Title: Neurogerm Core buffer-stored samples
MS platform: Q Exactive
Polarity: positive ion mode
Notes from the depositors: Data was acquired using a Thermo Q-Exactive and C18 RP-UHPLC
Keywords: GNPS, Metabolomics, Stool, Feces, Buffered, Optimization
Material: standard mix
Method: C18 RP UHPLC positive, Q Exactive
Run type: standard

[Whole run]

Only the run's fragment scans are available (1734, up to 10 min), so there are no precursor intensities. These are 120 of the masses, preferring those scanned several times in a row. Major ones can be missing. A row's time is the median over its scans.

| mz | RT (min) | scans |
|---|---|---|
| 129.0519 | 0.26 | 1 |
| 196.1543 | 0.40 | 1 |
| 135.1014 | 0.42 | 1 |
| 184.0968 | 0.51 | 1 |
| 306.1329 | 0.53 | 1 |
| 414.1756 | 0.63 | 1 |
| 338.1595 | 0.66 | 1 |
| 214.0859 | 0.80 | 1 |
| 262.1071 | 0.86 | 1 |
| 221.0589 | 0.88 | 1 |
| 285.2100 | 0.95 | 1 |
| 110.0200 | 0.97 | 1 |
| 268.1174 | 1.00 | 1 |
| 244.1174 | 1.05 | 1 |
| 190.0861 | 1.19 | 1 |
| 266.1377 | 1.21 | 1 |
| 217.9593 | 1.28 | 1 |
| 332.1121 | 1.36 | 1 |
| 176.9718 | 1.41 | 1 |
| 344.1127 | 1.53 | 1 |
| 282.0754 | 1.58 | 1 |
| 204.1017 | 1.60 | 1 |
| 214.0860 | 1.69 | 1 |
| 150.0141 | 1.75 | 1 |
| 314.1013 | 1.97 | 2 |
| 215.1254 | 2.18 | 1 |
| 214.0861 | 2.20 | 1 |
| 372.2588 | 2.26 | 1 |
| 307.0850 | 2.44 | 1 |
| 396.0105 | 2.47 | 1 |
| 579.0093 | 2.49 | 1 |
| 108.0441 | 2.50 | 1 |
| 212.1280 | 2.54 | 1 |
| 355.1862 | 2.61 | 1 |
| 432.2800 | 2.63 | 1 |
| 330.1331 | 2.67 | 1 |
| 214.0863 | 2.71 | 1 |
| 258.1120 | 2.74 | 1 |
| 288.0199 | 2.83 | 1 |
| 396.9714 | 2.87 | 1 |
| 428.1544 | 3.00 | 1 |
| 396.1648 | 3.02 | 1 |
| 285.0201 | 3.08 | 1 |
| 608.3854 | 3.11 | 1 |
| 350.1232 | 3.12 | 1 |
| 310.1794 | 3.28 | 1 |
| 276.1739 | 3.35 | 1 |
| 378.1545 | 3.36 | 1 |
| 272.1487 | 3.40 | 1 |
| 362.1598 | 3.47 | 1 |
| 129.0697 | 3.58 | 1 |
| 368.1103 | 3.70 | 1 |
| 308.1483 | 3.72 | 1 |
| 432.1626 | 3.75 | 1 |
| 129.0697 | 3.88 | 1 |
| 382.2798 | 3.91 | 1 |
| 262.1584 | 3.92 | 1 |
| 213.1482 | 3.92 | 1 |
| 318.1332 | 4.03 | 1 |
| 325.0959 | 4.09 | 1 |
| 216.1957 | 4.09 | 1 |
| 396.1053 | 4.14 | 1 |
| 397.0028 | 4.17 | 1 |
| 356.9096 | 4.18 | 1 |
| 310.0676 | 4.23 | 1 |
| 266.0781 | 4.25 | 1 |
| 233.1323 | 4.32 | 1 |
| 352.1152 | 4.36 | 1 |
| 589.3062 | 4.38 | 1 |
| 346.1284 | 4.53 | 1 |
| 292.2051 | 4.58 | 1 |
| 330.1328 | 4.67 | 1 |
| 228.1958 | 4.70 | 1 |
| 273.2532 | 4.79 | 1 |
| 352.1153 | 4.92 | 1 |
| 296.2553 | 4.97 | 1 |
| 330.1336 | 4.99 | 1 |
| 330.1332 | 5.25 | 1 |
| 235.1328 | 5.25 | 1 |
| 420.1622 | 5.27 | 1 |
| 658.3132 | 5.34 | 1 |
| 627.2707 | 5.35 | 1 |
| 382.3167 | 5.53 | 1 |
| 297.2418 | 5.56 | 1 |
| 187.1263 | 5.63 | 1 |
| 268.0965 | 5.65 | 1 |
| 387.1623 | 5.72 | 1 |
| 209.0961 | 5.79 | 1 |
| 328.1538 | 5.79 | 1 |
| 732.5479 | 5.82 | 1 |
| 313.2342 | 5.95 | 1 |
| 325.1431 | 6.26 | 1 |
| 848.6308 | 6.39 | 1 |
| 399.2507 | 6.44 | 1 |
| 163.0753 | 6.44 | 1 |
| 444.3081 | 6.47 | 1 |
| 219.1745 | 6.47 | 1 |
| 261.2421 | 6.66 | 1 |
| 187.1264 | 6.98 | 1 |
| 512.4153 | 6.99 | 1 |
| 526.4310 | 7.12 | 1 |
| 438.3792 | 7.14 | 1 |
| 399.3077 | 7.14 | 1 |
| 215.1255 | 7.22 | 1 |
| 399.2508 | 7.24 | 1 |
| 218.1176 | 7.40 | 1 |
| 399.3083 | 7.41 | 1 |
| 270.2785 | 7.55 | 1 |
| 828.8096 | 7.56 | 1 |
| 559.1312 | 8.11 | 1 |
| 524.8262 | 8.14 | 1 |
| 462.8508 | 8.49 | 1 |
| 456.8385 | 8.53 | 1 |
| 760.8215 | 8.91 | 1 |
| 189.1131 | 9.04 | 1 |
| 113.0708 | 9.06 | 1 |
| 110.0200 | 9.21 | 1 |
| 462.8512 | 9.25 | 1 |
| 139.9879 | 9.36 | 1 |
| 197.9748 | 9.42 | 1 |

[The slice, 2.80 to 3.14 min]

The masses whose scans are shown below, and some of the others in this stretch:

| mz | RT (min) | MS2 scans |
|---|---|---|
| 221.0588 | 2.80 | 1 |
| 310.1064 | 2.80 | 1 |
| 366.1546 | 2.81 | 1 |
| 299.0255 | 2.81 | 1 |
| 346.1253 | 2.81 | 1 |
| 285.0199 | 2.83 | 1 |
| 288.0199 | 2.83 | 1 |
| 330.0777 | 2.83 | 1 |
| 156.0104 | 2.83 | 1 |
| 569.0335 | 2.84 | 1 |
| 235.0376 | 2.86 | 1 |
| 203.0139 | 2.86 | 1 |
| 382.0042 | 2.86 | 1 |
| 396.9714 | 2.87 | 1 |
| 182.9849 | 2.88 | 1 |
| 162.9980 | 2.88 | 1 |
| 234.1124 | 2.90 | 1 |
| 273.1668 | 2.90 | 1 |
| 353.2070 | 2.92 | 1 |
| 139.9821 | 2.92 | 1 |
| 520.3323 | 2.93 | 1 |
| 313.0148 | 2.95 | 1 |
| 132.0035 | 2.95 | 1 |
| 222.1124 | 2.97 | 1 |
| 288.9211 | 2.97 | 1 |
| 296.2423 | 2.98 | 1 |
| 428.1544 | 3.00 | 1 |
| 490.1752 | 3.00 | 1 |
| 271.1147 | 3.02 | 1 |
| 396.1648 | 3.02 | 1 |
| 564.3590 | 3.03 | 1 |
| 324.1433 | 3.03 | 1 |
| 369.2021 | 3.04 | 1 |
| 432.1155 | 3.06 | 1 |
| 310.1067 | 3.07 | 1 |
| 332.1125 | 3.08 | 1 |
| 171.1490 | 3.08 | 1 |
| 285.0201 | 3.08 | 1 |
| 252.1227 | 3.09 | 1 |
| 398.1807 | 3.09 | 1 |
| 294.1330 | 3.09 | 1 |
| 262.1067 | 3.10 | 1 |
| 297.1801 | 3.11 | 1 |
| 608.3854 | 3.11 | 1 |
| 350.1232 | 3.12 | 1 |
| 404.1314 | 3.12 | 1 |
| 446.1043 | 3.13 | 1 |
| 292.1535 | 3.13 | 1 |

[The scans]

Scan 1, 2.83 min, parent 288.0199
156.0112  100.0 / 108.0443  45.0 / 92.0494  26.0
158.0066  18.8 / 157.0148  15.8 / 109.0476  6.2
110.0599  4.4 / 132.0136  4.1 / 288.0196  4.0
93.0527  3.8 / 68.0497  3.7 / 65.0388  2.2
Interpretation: Tentatively Cc1onc(NS(=O)(=O)c2ccc(N)cc2)c1Cl (C10H10ClN3O3S, [M+H]+). Confidence 0.67.
Peak formulas, by exact mass:
92.0494 C6H6N+ (C4H5ClN2O3S lost)
108.0443 C6H6NO+ (C4H5ClN2O2S lost)
110.0599 C6H8NO+ (C4H3ClN2O2S lost)
156.0112 C6H6NO2S+ (C4H5ClN2O lost)
288.0196 C10H11ClN3O3S+ (precursor)
Candidates for C10H10ClN3O3S [M+H]+, with the chance of each:
Cc1onc(NS(=O)(=O)c2ccc(N)cc2)c1Cl (0.67)
something else (0.33)

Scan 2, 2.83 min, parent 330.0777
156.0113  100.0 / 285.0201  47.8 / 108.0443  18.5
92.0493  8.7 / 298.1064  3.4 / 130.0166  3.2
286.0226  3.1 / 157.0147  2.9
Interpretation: Neutral losses: C2H7N to 285.0201. Low-mass fragments fit 92.0493 C6H6N+. Ranked ion formulas (unconfirmed): C17H16NO4S+, score 0.10. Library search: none.

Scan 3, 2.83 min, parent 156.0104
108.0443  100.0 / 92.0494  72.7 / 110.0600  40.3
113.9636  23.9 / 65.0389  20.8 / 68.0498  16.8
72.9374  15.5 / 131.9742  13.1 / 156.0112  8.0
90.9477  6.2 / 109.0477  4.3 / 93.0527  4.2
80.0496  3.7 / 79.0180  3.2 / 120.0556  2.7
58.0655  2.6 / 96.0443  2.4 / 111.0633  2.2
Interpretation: C6H6NO2S+; most likely C6H5NO2S as [M+H]+. No structure assigned. Confidence 0.85.
Peak formulas, by exact mass:
65.0389 C5H5+ (CHNO2S lost)
68.0498 C4H6N+ (C2O2S lost)
92.0494 C6H6N+ (O2S lost)
108.0443 C6H6NO+ (OS lost)
113.9636 C3NO2S+ (C3H6 lost)
156.0112 C6H6NO2S+ (precursor)

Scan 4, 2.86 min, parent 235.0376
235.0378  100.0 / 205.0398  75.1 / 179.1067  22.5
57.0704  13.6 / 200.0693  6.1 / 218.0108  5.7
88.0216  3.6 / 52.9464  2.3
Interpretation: Ion formula probably C10H8ClN4O+.

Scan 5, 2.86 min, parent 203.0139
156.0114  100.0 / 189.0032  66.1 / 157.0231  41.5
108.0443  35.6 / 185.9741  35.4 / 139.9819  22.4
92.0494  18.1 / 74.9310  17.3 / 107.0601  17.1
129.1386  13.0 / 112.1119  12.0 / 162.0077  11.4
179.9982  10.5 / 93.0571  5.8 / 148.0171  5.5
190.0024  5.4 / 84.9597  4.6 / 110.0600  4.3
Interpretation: Formula: undetermined. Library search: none.

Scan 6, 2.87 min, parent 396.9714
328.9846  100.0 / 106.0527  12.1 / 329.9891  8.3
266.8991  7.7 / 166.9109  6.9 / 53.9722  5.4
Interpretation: Likely inorganic or metal-containing ion. Confidence 0.80.

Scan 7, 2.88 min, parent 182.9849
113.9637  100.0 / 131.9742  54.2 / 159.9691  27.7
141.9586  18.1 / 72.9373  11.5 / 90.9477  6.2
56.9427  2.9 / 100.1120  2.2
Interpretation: Likely inorganic or metal-containing ion. Confidence 0.80.

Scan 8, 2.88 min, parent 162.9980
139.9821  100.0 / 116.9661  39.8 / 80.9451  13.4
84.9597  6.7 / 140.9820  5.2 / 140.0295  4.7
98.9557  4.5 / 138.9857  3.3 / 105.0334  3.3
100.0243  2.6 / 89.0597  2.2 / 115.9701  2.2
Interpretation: Likely inorganic or metal-containing ion. Confidence 0.80.

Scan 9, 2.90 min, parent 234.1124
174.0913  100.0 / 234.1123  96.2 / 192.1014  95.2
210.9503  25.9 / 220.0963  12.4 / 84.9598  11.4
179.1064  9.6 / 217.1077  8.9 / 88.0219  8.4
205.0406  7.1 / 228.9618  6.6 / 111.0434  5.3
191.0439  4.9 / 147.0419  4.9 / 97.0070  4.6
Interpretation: C13H16NO3+; most likely C13H15NO3 as [M+H]+. No structure assigned. Confidence 0.73.
Peak formulas, by exact mass:
111.0434 C6H7O2+ (C7H9NO lost)
174.0913 C11H12NO+ (C2H4O2 lost)
179.1064 C11H15O2+ (C2HNO lost)
192.1014 C11H14NO2+ (C2H2O lost)
220.0963 C12H14NO3+ (CH2 lost)
234.1123 C13H16NO3+ (precursor)
Candidates for C13H15NO3 [M+H]+, with the chance of each:
1-[5-hydroxy-1-(2-hydroxyethyl)-2-methylindol-3-yl]ethanone, CC(=O)c1c(C)n(CCO)c2ccc(O)cc12 (0.12)
something else (0.88)

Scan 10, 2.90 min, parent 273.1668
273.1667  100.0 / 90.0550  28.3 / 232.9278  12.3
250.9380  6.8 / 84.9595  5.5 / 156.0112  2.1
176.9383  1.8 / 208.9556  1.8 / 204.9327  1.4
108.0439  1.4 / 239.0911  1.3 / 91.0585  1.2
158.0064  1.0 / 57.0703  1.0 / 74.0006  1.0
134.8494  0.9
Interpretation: Composition C12H26NaO5+; not identified further. This ion alone may not settle the call.

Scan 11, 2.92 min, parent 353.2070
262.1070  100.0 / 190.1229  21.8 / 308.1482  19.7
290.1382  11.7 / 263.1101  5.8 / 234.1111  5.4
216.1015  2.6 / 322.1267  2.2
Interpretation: Neutral losses: C2H7N to 308.1482. Ranked ion formulas (unconfirmed): C18H29N2O5+, score 0.12. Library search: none.

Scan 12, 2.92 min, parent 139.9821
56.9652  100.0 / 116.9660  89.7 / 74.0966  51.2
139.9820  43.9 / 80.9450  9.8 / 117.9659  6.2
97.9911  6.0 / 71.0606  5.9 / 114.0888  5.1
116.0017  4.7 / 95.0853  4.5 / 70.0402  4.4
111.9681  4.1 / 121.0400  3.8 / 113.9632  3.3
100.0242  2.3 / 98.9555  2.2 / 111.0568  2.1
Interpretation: Likely inorganic or metal-containing ion. Confidence 0.80.

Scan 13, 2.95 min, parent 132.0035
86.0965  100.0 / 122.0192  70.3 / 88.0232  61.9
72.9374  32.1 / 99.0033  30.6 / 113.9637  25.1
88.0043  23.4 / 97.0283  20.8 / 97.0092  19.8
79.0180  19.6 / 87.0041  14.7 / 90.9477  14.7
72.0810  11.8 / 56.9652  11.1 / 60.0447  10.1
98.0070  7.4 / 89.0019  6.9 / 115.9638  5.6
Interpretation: Formula: undetermined. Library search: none.

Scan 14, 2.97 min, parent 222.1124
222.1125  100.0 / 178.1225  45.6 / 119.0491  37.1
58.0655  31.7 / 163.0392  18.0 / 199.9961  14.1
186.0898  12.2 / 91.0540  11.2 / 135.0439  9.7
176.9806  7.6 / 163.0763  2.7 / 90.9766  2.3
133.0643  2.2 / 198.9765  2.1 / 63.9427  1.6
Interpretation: Ion formula probably C12H16NO3+. Confidence 0.77.
Peak formulas, by exact mass:
58.0655 C3H8N+ (C9H8O3 lost)
91.0540 C7H7+ (C5H9NO3 lost)
119.0491 C8H7O+ (C4H9NO2 lost)
133.0643 C9H9O+ (C3H7NO2 lost)
135.0439 C8H7O2+ (C4H9NO lost)
163.0392 C9H7O3+ (C3H9N lost)
163.0763 C10H11O2+ (C2H5NO lost)
178.1225 C11H16NO+ (CO2 lost)
222.1125 C12H16NO3+ (precursor)

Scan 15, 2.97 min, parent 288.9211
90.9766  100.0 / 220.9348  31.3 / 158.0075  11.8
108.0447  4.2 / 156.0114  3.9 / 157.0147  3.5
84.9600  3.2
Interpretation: Likely inorganic or metal-containing ion. Confidence 0.80.

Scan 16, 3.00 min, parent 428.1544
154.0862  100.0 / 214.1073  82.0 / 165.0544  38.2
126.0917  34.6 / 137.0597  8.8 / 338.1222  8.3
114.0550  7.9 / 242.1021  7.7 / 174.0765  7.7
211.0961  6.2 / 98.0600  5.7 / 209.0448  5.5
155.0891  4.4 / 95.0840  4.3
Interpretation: Ion formula probably C19H26NO10+. Confidence 0.61.
Peak formulas, by exact mass:
98.0600 C5H8NO+
114.0550 C5H8NO2+
126.0917 C7H12NO+
137.0597 C8H9O2+
154.0862 C8H12NO2+
165.0544 C9H9O3+
174.0765 C7H12NO4+
209.0448 C10H9O5+
211.0961 C11H15O4+
214.1073 C10H16NO4+
242.1021 C11H16NO5+ (C8H10O5 lost)
338.1222 C16H20NO7+ (C3H6O3 lost)

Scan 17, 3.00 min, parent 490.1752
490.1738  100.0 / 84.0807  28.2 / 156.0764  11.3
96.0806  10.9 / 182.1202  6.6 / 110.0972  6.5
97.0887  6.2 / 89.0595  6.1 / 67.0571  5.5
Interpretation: Low-mass fragments fit 156.0764 C6H10N3O2+, 110.0972 C7H12N+, 96.0806 C6H10N+, 89.0595 C4H9O2+, 84.0807 C5H10N+. Possible markers: 89.0595 (polyethylene glycol unit), 84.0807 (lysine or pipecolate immonium). Formula: undetermined. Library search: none.

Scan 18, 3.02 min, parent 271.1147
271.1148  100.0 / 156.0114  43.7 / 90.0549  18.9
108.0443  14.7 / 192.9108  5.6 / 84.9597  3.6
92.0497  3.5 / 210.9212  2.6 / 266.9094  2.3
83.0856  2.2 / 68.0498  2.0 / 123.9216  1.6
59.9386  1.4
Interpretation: Low-mass fragments fit 90.0549 C3H8NO2+. Formula: undetermined. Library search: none.

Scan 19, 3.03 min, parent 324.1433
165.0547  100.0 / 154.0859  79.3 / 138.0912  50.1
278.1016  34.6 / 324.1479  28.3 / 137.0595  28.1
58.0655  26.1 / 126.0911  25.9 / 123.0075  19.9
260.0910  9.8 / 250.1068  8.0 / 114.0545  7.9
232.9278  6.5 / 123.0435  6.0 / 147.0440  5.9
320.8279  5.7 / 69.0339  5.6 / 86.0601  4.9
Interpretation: Neutral losses: C2H6O to 278.1016. Ranked ion formulas (unconfirmed): C16H22NO6+, score 0.85. Under C16H22NO6+: assigned product ions: 278.1016 C14H16NO5+, 260.0910 C14H14NO4+, 250.1068 C13H16NO4+, 165.0547 C9H9O3+, 154.0859 C8H12NO2+, 147.0440 C9H7O2+, 137.0595 C8H9O2+, 123.0435 C7H7O2+, 69.0339 C4H5O+. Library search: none.

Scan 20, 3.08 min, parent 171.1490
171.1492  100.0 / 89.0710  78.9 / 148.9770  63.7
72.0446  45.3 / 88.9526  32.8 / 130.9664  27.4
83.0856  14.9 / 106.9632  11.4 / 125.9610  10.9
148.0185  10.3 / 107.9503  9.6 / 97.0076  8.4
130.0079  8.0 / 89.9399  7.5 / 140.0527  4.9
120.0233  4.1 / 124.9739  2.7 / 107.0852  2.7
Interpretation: Composition C9H19N2O+; not identified further.

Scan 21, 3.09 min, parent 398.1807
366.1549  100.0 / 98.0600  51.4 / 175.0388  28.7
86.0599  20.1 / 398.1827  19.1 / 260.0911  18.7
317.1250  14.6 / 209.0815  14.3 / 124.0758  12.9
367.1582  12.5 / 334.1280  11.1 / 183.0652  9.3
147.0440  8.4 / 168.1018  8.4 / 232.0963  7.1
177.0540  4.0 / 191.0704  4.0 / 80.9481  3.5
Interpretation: Neutral losses: CH4O to 366.1549. Low-mass fragments fit 86.0599 C4H8NO+. Ranked ion formulas (unconfirmed): C19H28NO8+, score 0.50. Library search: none.

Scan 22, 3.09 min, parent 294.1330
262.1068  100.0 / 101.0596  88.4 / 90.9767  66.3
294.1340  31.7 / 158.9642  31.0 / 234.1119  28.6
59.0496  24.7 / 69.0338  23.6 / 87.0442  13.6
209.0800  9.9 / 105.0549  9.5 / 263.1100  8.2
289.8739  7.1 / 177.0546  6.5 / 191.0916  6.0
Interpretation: C15H20NO5+; most likely C15H19NO5 as [M+H]+. No structure assigned. Confidence 0.73.
Peak formulas, by exact mass:
59.0496 C3H7O+
69.0338 C4H5O+
87.0442 C4H7O2+
101.0596 C5H9O2+ (C10H11NO3 lost)
105.0549 C4H9O3+ (C11H11NO2 lost)
177.0546 C10H9O3+ (C5H11NO2 lost)
191.0916 C8H15O5+ (C7H5N lost)
209.0800 C11H13O4+ (C4H7NO lost)
234.1119 C13H16NO3+ (C2H4O2 lost)
262.1068 C14H16NO4+ (CH4O lost)
294.1340 C15H20NO5+ (precursor)

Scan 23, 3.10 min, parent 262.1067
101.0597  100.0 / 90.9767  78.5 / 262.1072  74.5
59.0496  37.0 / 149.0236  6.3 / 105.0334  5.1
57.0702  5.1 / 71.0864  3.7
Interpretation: Composition C14H16NO4+; not identified further. Possibly formed in the source. Confidence 0.97.
Peak formulas, by exact mass:
57.0702 C4H9+
59.0496 C3H7O+
101.0597 C5H9O2+ (C9H7NO2 lost)
105.0334 C7H5O+ (C7H11NO3 lost)
149.0236 C8H5O3+ (C6H11NO lost)
262.1072 C14H16NO4+ (precursor)

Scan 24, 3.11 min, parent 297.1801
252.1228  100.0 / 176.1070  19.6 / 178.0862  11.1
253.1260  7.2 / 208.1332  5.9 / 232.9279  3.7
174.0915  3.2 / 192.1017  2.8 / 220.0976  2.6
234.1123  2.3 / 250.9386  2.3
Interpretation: Ion formula probably C15H25N2O4+. This spectrum alone may not be enough to confirm it. Confidence 0.78.
Peak formulas, by exact mass:
176.1070 C11H14NO+ (C4H11NO3 lost)
178.0862 C10H12NO2+ (C5H13NO2 lost)
208.1332 C12H18NO2+ (C3H7NO2 lost)
252.1228 C13H18NO4+ (C2H7N lost)

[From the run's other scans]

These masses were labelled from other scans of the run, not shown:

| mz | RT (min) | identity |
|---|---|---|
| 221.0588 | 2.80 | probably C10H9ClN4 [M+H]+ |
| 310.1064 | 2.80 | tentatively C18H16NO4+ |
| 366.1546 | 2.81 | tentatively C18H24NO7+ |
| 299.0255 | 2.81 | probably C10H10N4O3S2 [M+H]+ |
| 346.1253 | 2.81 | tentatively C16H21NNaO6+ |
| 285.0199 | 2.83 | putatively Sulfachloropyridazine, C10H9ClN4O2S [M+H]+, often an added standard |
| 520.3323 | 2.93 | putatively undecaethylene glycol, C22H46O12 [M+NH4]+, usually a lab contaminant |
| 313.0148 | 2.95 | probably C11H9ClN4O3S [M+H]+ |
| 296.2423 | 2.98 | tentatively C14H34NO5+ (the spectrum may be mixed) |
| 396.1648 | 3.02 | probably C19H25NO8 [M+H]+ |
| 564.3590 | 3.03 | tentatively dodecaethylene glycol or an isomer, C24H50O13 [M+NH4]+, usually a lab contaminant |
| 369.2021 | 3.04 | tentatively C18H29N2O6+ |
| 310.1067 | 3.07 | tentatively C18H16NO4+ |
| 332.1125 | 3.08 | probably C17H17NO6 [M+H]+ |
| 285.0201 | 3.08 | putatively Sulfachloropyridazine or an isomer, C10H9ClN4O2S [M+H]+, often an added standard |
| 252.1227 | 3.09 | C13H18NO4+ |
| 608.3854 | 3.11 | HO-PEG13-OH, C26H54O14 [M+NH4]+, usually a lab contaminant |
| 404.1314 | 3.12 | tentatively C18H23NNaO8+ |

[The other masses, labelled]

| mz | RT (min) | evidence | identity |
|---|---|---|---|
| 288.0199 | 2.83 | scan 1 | tentatively Cc1onc(NS(=O)(=O)c2ccc(N)cc2)c1Cl, C10H10ClN3O3S [M+H]+, often an added standard |
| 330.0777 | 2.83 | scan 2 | unlabelled |
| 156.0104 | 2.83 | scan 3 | probably C6H5NO2S [M+H]+ |
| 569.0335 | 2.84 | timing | probably [2M+H]+ of the molecule that gives 285.0199 (putatively Sulfachloropyridazine), often an added standard |
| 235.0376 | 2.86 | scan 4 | tentatively C10H8ClN4O+ |
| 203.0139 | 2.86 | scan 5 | unlabelled |
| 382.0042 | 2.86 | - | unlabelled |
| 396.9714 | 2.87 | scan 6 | probably an inorganic or metal-containing ion |
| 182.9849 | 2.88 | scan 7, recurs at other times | probably an inorganic or metal-containing ion (perhaps background, or a peak's tail) |
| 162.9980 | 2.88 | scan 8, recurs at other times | probably an inorganic or metal-containing ion (perhaps background, or a peak's tail) |
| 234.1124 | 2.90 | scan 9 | probably C13H15NO3 [M+H]+ |
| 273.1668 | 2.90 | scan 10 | probably C12H26NaO5+ |
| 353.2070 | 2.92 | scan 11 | unlabelled |
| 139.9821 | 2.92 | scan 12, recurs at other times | probably an inorganic or metal-containing ion (perhaps background, or a peak's tail) |
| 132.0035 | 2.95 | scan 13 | unlabelled |
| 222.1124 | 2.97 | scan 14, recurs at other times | tentatively C12H16NO3+ (perhaps background, or a peak's tail) |
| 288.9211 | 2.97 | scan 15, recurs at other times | probably an inorganic or metal-containing ion (perhaps background, or a peak's tail) |
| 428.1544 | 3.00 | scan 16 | tentatively C19H26NO10+ |
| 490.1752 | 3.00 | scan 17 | unlabelled |
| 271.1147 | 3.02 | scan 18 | unlabelled |
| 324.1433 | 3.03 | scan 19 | unlabelled |
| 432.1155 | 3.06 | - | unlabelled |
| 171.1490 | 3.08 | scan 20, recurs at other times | probably C9H19N2O+ (perhaps background, or a peak's tail) |
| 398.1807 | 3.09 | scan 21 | unlabelled |
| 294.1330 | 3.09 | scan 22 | probably C15H19NO5 [M+H]+ |
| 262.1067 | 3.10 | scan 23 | probably C14H16NO4+ |
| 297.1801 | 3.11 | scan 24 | tentatively C15H25N2O4+ |
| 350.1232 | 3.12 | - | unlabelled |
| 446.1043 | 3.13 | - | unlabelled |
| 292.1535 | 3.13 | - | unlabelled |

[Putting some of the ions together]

- At 2.83 min, 2 masses probably come from one molecule, putatively Sulfachloropyridazine (C10H9ClN4O2S), often an added standard: 285.0199 [M+H]+ and 569.0335 [2M+H]+.